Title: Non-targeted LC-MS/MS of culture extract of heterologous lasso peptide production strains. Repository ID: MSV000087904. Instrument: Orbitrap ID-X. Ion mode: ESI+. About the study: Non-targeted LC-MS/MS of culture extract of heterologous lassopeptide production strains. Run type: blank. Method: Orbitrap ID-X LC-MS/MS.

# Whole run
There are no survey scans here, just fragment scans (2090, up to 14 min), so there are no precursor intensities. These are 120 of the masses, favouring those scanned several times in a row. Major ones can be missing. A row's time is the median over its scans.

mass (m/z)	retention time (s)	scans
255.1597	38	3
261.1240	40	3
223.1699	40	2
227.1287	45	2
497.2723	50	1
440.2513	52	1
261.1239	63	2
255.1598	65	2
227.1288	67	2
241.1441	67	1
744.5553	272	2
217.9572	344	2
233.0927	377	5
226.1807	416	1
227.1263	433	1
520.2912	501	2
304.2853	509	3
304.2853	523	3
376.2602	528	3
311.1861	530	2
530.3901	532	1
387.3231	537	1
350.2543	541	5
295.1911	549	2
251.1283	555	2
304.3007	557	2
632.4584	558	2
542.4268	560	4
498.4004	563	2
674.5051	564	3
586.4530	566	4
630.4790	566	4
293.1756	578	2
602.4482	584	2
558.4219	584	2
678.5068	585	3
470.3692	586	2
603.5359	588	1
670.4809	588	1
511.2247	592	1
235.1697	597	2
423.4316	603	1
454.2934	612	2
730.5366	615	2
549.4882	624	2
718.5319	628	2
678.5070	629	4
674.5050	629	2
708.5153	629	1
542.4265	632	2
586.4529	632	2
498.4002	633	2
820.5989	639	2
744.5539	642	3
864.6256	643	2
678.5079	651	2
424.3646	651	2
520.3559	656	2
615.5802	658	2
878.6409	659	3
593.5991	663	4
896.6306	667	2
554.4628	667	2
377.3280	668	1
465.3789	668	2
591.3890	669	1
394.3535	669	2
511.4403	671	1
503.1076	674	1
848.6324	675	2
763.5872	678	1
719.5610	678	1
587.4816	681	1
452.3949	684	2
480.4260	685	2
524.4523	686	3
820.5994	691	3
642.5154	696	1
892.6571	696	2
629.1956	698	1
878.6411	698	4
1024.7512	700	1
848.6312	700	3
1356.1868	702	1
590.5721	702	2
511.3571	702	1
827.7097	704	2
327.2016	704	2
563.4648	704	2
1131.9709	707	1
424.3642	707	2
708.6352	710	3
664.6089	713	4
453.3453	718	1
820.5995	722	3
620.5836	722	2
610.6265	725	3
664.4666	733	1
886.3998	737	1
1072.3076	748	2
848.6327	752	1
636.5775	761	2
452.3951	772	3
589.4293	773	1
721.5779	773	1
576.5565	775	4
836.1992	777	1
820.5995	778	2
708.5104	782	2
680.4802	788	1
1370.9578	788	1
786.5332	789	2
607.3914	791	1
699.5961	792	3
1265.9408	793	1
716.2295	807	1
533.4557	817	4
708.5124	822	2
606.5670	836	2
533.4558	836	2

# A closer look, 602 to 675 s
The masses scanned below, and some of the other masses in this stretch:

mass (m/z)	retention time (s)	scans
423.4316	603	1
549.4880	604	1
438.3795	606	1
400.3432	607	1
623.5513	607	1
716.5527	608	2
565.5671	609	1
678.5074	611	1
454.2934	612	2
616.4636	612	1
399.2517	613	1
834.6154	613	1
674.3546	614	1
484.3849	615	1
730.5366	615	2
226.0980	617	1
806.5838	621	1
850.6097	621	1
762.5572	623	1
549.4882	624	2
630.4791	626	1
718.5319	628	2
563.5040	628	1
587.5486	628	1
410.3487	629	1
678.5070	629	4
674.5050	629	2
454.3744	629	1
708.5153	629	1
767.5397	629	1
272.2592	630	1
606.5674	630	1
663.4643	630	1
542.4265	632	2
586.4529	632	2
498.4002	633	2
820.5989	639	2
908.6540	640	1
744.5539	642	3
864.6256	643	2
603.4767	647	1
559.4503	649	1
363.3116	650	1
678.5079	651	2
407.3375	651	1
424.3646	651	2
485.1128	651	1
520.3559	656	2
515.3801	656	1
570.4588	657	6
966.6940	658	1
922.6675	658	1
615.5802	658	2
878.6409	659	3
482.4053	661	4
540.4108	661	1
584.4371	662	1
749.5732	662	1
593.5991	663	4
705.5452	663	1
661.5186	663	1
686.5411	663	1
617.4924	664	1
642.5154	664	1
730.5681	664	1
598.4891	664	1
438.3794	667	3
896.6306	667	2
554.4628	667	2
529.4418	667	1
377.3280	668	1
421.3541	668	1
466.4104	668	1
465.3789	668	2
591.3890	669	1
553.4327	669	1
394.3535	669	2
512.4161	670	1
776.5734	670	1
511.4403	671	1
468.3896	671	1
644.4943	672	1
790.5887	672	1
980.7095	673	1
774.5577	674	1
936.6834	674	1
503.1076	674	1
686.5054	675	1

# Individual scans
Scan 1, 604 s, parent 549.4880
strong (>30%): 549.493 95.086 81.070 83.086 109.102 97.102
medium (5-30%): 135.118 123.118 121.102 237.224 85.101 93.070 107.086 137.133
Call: Low-mass fragments fit 109.102 C8H13+, 97.102 C7H13+, 95.086 C7H11+, 83.086 C6H11+, 81.070 C6H9+. Formula: undetermined. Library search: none.

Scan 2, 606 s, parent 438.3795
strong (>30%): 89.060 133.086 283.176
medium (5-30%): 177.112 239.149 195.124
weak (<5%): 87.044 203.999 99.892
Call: Likely formula C23H48O6 ([M+NH4]+, ion C23H52NO6+). (p = 0.86). Class: Organooxygen compounds.
Ranked candidates for C23H48O6 [M+NH4]+:
- 2-[2-[2-[2-(2-tridecoxyethoxy)ethoxy]ethoxy]ethoxy]ethanol, CCCCCCCCCCCCCOCCOCCOCCOCCOCCO, p=13%
- CCCCCCCCCCCC(C)OCCOCCOCCOCCOCCO (in silico), p=8%
- CCCCCCCC(CCCCC)OCCOCCOCCOCCOCCO, p=3%
- other, p=76%

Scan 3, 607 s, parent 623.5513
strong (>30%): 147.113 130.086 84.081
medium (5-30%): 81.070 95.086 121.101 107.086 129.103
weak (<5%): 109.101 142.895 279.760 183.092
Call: Low-mass fragments fit 130.086 C6H12NO2+, 121.101 C9H13+, 95.086 C7H11+, 84.081 C5H10N+, 81.070 C6H9+. Possible markers: 84.081 (lysine or pipecolate immonium). Ranked ion formulas (unconfirmed): C41H71N2O2+, score 0.53. If right, neutral C41H70N2O2, [M+H]+. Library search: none.

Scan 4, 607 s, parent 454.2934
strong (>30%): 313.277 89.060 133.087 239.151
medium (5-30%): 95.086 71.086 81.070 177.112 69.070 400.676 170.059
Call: Tentatively the lipid LPE 16:0 (C21H44NO7P, [M+H]+).

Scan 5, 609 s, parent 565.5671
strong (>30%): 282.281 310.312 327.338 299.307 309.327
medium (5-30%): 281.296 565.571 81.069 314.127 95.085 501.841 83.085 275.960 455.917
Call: [M+H]+ of C36H72N2O2; probably N-[2-(hexadecanoylamino)ethyl]octadecanamide, CCCCCCCCCCCCCCCCCC(=O)NCCNC(=O)CCCCCCCCCCCCCCC or a near isomer. (p = 0.72)

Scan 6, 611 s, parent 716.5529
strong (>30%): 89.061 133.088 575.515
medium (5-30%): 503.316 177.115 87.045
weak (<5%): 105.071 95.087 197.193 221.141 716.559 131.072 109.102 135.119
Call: Tentative composition C36H78NO12+. A better scan would help confirm this.

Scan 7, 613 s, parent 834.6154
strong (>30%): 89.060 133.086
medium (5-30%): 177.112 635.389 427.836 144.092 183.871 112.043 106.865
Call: Low-mass fragments fit 89.060 C4H9O2+. Possible markers: 89.060 (polyethylene glycol unit). Formula: undetermined. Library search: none.

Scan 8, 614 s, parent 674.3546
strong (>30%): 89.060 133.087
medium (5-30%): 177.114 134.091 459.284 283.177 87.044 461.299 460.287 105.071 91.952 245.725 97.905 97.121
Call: Tentative composition C37H48N5O7+. This spectrum alone may not be enough to confirm it. (p = 0.55).
Ranked candidates for C37H47N5O7 [M+H]+:
- COn1cc(CC2NC(=O)C(CCCCCC(=O)C(C)O)NC(=O)C3CCCCN3C(=O)C(Cc3ccccc3)NC2=O)c2ccccc21 (in silico), p=11%
- other, p=89%

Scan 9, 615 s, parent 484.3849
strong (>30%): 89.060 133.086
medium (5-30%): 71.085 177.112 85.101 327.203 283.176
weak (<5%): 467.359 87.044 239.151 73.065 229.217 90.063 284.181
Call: Tentatively CCCCCCCCCCOCCOCCOCCOCCOCCOCCOCCO or a related isomer (C24H50O8, [M+NH4]+). (p = 0.66) Class: Organooxygen compounds.

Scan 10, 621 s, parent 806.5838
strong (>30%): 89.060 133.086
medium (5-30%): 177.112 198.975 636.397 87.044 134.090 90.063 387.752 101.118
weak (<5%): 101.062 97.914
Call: Tentative composition C39H84NO15+. (p = 0.74) Class: Organooxygen compounds. A better scan would help confirm this.

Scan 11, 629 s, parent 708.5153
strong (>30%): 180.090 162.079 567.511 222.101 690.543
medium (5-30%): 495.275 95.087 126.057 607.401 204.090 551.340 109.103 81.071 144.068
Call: Formula: undetermined. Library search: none.

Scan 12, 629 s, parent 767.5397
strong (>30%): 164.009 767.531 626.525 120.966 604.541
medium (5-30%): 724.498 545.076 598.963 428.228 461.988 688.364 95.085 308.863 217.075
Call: Low-mass fragments fit 95.085 C7H11+. Formula: undetermined. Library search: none.

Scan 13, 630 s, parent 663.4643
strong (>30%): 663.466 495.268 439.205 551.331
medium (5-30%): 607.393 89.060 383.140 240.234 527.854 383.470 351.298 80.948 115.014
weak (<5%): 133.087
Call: Tentative composition C33H68NaO11+. Another ion of the same compound would help confirm this. Much of the strong signal is not assigned to this ion.

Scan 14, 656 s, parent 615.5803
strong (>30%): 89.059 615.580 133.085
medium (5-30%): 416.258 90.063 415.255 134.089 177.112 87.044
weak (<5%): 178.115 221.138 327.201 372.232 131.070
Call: Tentatively CCCCCCCCCCCCCCCCCC(=O)NCCNC(=O)CCCCCCCCCCCCCCCCC or a related isomer (C38H76N2O2, [M+Na]+). (p = 0.70) Class: Fatty Acyls. Another ion of the same compound would help confirm this.

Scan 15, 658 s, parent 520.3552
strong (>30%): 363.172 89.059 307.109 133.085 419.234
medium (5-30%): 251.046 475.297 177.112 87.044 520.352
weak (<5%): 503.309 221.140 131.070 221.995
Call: Neutral losses: C2H7N to 475.297. [M+NH4]+ of C30H47O4P; best candidate, uncertain: bis(2,4-ditert-butylphenyl) ethyl phosphate, CCOP(=O)(Oc1ccc(C(C)(C)C)cc1C(C)(C)C)Oc1ccc(C(C)(C)C)cc1C(C)(C)C. (p = 0.66).
Ranked candidates for C30H47O4P [M+NH4]+:
- bis(2,4-ditert-butylphenyl) ethyl phosphate, CCOP(=O)(Oc1ccc(C(C)(C)C)cc1C(C)(C)C)Oc1ccc(C(C)(C)C)cc1C(C)(C)C, p=66%
- other, p=34%

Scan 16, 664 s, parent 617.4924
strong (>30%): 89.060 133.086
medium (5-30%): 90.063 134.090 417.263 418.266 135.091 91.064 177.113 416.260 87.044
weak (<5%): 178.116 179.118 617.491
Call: Low-mass fragments fit 135.091 C8H11N2+, 89.060 C4H9O2+, 87.044 C4H7O2+. Possible markers: 89.060 (polyethylene glycol unit). Formula: undetermined. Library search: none.

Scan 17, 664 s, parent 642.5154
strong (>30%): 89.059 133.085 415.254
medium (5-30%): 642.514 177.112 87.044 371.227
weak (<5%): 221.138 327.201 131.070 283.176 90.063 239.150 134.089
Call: Likely formula C33H68O10 ([M+NH4]+, ion C33H72NO10+). (p = 0.87).
Ranked candidates for C33H68O10 [M+NH4]+:
- CCCCCCCCCCCCCCCOCCOCCOCCOCCOCCOCCOCCOCCOCCO, p=46%
- CCCCCCCCCCCCCC(C)OCCOCCOCCOCCOCCOCCOCCOCCOCCO (in silico), p=3%
- other, p=51%

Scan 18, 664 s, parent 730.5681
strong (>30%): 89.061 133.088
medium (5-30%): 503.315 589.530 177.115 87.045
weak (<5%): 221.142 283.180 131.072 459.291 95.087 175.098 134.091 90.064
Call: Tentative composition C37H80NO12+.

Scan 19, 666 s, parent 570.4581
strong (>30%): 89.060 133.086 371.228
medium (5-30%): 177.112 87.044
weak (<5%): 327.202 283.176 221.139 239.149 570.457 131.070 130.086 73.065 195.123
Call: Likely formula C29H60O9 ([M+NH4]+, ion C29H64NO9+). (p = 0.96). Class: Organooxygen compounds.
Ranked candidates for C29H60O9 [M+NH4]+:
- CCCCCCCCCCCC(C)OCCOCCOCCOCCOCCOCCOCCOCCO, p=26%
- CCCCCCCCCCCCCOCCOCCOCCOCCOCCOCCOCCOCCO, p=14%
- CCCCCCCCCCC(CC)OCCOCCOCCOCCOCCOCCOCCOCCO (in silico), p=4%
- CCCCCCC(CCCCCC)OCCOCCOCCOCCOCCOCCOCCOCCO (in silico), p=3%
- other, p=53%

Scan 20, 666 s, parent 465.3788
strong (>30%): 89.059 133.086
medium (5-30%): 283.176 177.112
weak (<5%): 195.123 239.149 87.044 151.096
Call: Likely formula C25H52O7 ([M+H]+, ion C25H53O7+). (p = 0.99).
Ranked candidates for C25H52O7 [M+H]+:
- CCCCCCCCCCCCCOCCOCCOCCOCCOCCOCCO, p=18%
- CCCCCCCCCCCC(C)OCCOCCOCCOCCOCCOCCO (in silico), p=9%
- other, p=73%

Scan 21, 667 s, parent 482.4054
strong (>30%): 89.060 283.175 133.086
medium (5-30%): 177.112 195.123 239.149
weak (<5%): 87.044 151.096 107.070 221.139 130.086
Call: Likely formula C25H52O7 ([M+NH4]+, ion C25H56NO7+). (p = 0.89). Class: Organooxygen compounds.
Ranked candidates for C25H52O7 [M+NH4]+:
- CCCCCCCCCCCCCOCCOCCOCCOCCOCCOCCO, p=27%
- CCCCCCCCCCCC(C)OCCOCCOCCOCCOCCOCCO (in silico), p=8%
- other, p=65%

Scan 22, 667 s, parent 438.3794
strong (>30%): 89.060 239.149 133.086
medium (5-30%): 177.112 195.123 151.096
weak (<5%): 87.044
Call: Likely formula C23H48O6 ([M+NH4]+, ion C23H52NO6+). (p = 0.90). Class: Organooxygen compounds.
Ranked candidates for C23H48O6 [M+NH4]+:
- 2-[2-[2-[2-(2-tridecoxyethoxy)ethoxy]ethoxy]ethoxy]ethanol, CCCCCCCCCCCCCOCCOCCOCCOCCOCCO, p=13%
- CCCCCCCCCCCC(C)OCCOCCOCCOCCOCCO (in silico), p=8%
- CCCCCCCC(CCCCC)OCCOCCOCCOCCOCCO, p=3%
- other, p=76%

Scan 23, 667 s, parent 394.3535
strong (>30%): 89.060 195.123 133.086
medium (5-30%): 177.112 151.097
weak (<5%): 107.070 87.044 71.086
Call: Likely formula C21H44O5 ([M+NH4]+, ion C21H48NO5+). (p = 0.98). Class: Organooxygen compounds.
Ranked candidates for C21H44O5 [M+NH4]+:
- 2-[2-[2-(2-tridecoxyethoxy)ethoxy]ethoxy]ethanol, CCCCCCCCCCCCCOCCOCCOCCOCCO, p=13%
- 2-[2-[2-(2-tridecan-7-yloxyethoxy)ethoxy]ethoxy]ethanol, CCCCCCC(CCCCCC)OCCOCCOCCOCCO, p=6%
- CCCCCCCCCCCC(C)OCCOCCOCCOCCO (in silico), p=4%
- other, p=77%

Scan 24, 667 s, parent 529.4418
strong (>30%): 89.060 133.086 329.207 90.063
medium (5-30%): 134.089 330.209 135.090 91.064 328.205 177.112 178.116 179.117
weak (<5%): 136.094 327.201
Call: Tentative composition C26H61N2O8+. Another ion of the same compound would help confirm this.

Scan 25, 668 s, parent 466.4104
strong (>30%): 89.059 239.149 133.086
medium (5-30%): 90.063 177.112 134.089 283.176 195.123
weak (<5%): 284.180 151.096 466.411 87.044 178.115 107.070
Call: Likely formula C25H52O6 ([M+NH4]+, ion C25H56NO6+). (p = 0.88).
Ranked candidates for C25H52O6 [M+NH4]+:
- CCCCCCCCCCCCCCCOCCOCCOCCOCCOCCO, p=29%
- CCCCCCCCCCCCCC(C)OCCOCCOCCOCCOCCO (in silico), p=6%
- other, p=65%

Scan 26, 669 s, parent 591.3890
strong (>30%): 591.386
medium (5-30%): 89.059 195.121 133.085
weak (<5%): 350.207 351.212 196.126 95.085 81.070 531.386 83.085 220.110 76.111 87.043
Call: Likely formula C29H60O9 ([M+K]+, ion C29H60KO9+). Another ion of the same compound would help confirm this. (p = 0.81)

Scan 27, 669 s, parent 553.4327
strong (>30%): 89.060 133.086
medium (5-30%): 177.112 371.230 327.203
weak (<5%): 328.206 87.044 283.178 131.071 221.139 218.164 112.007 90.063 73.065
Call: Appears at about the same time as scan 26, and the two masses fit one molecule, C29H60O9, as [M+K]+ there and [M+H]+ here. So this ion is probably C29H61O9+.
Ranked candidates for C29H60O9 [M+H]+:
- CCCCCCCCCCCC(C)OCCOCCOCCOCCOCCOCCOCCOCCO, p=14%
- CCCCCCCCCCCCCOCCOCCOCCOCCOCCOCCOCCOCCO, p=11%
- other, p=75%

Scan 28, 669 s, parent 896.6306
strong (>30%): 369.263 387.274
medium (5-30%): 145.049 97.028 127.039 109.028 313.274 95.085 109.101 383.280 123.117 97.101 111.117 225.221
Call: Likely formula C46H86O15 ([M+NH4]+, ion C46H90NO15+). (p = 0.88)

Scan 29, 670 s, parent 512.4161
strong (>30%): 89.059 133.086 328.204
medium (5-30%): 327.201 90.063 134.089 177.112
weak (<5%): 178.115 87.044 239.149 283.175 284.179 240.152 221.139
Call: Likely formula C26H54O8 ([M+NH4]+, ion C26H58NO8+). (p = 0.93)

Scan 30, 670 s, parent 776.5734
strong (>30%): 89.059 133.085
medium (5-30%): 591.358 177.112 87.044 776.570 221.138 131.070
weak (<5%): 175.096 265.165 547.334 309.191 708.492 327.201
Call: Tentative composition C38H82NO14+. (p = 0.50). Class: Organooxygen compounds.
Ranked candidates for C38H78O14 [M+NH4]+:
- CCCCCCCCCCCCOCCOCCOCCOCCOCCOCCOCCOCCOCCOCCOCCOCCOCCO, p=42%
- other, p=58%

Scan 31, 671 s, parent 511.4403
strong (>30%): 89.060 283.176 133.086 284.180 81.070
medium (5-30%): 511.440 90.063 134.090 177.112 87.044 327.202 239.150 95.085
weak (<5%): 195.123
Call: Likely formula C27H56O7 ([M+NH4]+, ion C27H60NO7+). What was isolated is the M+1 isotope of that ion. (p = 0.84)

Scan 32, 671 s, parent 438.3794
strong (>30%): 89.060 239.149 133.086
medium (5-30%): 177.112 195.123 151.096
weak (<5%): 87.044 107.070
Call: Likely formula C23H48O6 ([M+NH4]+, ion C23H52NO6+). (p = 0.89). Class: Organooxygen compounds.
Ranked candidates for C23H48O6 [M+NH4]+:
- 2-[2-[2-[2-(2-tridecoxyethoxy)ethoxy]ethoxy]ethoxy]ethanol, CCCCCCCCCCCCCOCCOCCOCCOCCOCCO, p=20%
- CCCCCCCCCCCC(C)OCCOCCOCCOCCOCCO (in silico), p=11%
- other, p=69%

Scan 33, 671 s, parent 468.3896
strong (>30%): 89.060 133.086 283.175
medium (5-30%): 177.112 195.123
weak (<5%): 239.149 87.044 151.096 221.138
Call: Likely formula C24H50O7 ([M+NH4]+, ion C24H54NO7+). (p = 0.84). Class: Organooxygen compounds.
Ranked candidates for C24H50O7 [M+NH4]+:
- Hexaethylene glycol monododecyl ether, CCCCCCCCCCCCOCCOCCOCCOCCOCCOCCO, p=38%
- CCCCCCCCCCC(C)OCCOCCOCCOCCOCCOCCO (in silico), p=5%
- other, p=57%

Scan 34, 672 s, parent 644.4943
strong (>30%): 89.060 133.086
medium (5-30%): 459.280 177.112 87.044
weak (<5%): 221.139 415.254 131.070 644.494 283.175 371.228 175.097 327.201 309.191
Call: Level 3: related to the [M+NH4]+ ion of Polidocanol, CCCCCCCCCCCCOCCOCCOCCOCCOCCOCCOCCOCCOCCO, with +C2H4O (+44.0262 Da). Ion C32H70NO11+, neutral C32H66O11. The link is tentative.

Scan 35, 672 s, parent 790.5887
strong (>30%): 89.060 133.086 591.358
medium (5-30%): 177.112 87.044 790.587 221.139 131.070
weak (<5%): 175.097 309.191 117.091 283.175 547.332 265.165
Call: Likely formula C39H80O14 ([M+NH4]+, ion C39H84NO14+). (p = 0.77) Class: Organooxygen compounds.

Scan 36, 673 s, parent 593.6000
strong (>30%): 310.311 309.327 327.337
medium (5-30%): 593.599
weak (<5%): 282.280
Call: This mass peaks at the same time as that of scan 14, and together they fit one molecule, C38H76N2O2, as [M+Na]+ there and [M+H]+ here. [M+H]+ of C38H76N2O2; probably CCCCCCCCCCCCCCCCCC(=O)NCCNC(=O)CCCCCCCCCCCCCCCCC or a near isomer. (p = 0.75) Class: Fatty Acyls.

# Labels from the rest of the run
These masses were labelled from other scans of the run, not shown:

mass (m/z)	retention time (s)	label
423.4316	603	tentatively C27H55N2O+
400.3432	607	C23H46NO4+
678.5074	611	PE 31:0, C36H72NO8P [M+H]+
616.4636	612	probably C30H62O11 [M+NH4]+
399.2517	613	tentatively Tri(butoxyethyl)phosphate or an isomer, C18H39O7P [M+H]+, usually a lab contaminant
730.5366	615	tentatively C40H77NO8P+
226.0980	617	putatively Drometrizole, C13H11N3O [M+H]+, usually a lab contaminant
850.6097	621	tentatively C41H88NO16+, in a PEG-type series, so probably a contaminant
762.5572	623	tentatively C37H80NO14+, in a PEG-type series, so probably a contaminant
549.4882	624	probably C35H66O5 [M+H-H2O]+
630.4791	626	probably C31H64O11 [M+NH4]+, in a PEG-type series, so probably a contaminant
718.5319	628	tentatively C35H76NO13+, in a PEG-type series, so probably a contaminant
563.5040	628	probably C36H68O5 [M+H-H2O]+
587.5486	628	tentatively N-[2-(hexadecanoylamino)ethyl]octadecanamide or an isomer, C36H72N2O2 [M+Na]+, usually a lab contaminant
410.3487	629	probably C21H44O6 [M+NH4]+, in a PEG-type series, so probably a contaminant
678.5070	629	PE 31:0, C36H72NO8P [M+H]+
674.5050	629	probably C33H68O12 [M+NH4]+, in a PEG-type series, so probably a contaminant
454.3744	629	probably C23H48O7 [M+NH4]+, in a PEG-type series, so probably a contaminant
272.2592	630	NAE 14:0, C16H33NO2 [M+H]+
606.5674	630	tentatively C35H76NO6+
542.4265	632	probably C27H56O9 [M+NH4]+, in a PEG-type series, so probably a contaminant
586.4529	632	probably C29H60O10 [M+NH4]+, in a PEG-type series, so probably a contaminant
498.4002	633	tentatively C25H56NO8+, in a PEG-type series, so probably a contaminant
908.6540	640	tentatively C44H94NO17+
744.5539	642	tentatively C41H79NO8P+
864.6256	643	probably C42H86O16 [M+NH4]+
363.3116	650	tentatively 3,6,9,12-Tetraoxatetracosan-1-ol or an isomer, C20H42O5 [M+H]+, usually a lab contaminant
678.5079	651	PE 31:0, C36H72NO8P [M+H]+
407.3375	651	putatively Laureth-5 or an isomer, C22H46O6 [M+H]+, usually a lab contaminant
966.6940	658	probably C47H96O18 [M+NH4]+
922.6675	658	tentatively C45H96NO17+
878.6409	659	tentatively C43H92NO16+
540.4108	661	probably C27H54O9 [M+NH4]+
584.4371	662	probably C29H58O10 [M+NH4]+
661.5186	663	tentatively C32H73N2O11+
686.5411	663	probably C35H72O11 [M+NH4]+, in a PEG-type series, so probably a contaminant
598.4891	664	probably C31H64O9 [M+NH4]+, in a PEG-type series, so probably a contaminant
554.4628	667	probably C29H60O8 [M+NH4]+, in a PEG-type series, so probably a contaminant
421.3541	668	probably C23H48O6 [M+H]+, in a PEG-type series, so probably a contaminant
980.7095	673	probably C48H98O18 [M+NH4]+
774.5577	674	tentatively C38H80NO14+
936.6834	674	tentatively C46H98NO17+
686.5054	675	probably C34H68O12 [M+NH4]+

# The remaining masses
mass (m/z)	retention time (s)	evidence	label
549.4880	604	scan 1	unassigned
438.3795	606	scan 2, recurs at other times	probably C23H48O6 [M+NH4]+ (perhaps background, or a peak's tail)
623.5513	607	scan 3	unassigned
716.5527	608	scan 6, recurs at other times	tentatively C36H78NO12+ (perhaps background, or a peak's tail)
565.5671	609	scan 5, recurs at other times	likely N-[2-(hexadecanoylamino)ethyl]octadecanamide or an isomer, C36H72N2O2 [M+H]+, usually a lab contaminant (perhaps background, or a peak's tail)
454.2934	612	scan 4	tentatively LPE 16:0, C21H44NO7P [M+H]+
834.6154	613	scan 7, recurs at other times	unassigned (perhaps background, or a peak's tail)
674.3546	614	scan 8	tentatively C37H48N5O7+
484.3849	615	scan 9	tentatively CCCCCCCCCCOCCOCCOCCOCCOCCOCCOCCO or an isomer, C24H50O8 [M+NH4]+, usually a lab contaminant
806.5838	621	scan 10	tentatively C39H84NO15+, in a PEG-type series, so probably a contaminant
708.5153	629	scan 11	unassigned
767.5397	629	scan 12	unassigned
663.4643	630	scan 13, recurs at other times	tentatively C33H68NaO11+ (the spectrum may be mixed) (perhaps background, or a peak's tail)
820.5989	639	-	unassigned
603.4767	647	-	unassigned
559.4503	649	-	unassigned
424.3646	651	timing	probably [M+NH4]+ of the molecule that gives 407.3375 (putatively Laureth-5 or an isomer), usually a lab contaminant
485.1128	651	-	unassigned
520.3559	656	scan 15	tentatively bis(2,4-ditert-butylphenyl) ethyl phosphate, C30H47O4P [M+NH4]+, usually a lab contaminant
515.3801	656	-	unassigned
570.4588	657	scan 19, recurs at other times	probably C29H60O9 [M+NH4]+ (perhaps background, or a peak's tail)
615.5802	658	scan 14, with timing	probably [M+Na]+ of the molecule that gives 593.5991 (C38H76N2O2), usually a lab contaminant
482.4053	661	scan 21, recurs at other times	probably C25H52O7 [M+NH4]+ (perhaps background, or a peak's tail)
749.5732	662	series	likely an ethoxylated polymer, in a series 44.026 Da apart in neutral mass
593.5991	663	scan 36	likely CCCCCCCCCCCCCCCCCC(=O)NCCNC(=O)CCCCCCCCCCCCCCCCC or an isomer, C38H76N2O2 [M+H]+, usually a lab contaminant
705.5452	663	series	likely an ethoxylated polymer, in a series 44.026 Da apart in neutral mass
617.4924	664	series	likely an ethoxylated polymer, in a series 44.026 Da apart in neutral mass
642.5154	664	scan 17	probably C33H68O10 [M+NH4]+, in a PEG-type series, so probably a contaminant
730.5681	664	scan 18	tentatively C37H80NO12+, in a PEG-type series, so probably a contaminant
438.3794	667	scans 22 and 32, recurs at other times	probably C23H48O6 [M+NH4]+ (perhaps background, or a peak's tail)
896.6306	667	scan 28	probably C46H86O15 [M+NH4]+
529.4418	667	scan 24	tentatively C26H61N2O8+
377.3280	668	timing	probably [M+H]+ of the molecule that gives 394.3535 (C21H44O5)
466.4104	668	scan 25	probably C25H52O6 [M+NH4]+, in a PEG-type series, so probably a contaminant
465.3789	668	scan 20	probably C25H52O7 [M+H]+, in a PEG-type series, so probably a contaminant
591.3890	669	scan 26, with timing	probably [M+K]+ of the molecule that gives 553.4327 (C29H60O9), in a PEG-type series, so probably a contaminant
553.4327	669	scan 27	probably C29H60O9 [M+H]+, in a PEG-type series, so probably a contaminant
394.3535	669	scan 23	probably C21H44O5 [M+NH4]+
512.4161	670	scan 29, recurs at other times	probably C26H54O8 [M+NH4]+ (perhaps background, or a peak's tail)
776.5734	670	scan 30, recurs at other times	tentatively C38H82NO14+ (perhaps background, or a peak's tail)
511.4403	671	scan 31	perhaps an isotope peak of C27H60NO7+
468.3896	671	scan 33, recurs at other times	probably C24H50O7 [M+NH4]+ (perhaps background, or a peak's tail)
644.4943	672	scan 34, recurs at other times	probably C32H66O11 [M+NH4]+ (perhaps background, or a peak's tail)
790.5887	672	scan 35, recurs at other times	probably C39H80O14 [M+NH4]+ (perhaps background, or a peak's tail)
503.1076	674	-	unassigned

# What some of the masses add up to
- At 651 s, 2 masses probably come from one molecule, putatively Laureth-5 or an isomer (C22H46O6), usually a lab contaminant: 407.3375 [M+H]+ and 424.3646 [M+NH4]+.
- At 663 s, 2 masses probably come from one molecule, likely CCCCCCCCCCCCCCCCCC(=O)NCCNC(=O)CCCCCCCCCCCCCCCCC or an isomer (C38H76N2O2), usually a lab contaminant: 593.5991 [M+H]+ and 615.5802 [M+Na]+.
- At 669 s, 2 masses probably come from one molecule, C29H60O9, in a PEG-type series, so probably a contaminant: 553.4327 [M+H]+ and 591.3890 [M+K]+.
- At 669 s, 2 masses probably come from one molecule, C21H44O5: 394.3535 [M+NH4]+ and 377.3280 [M+H]+.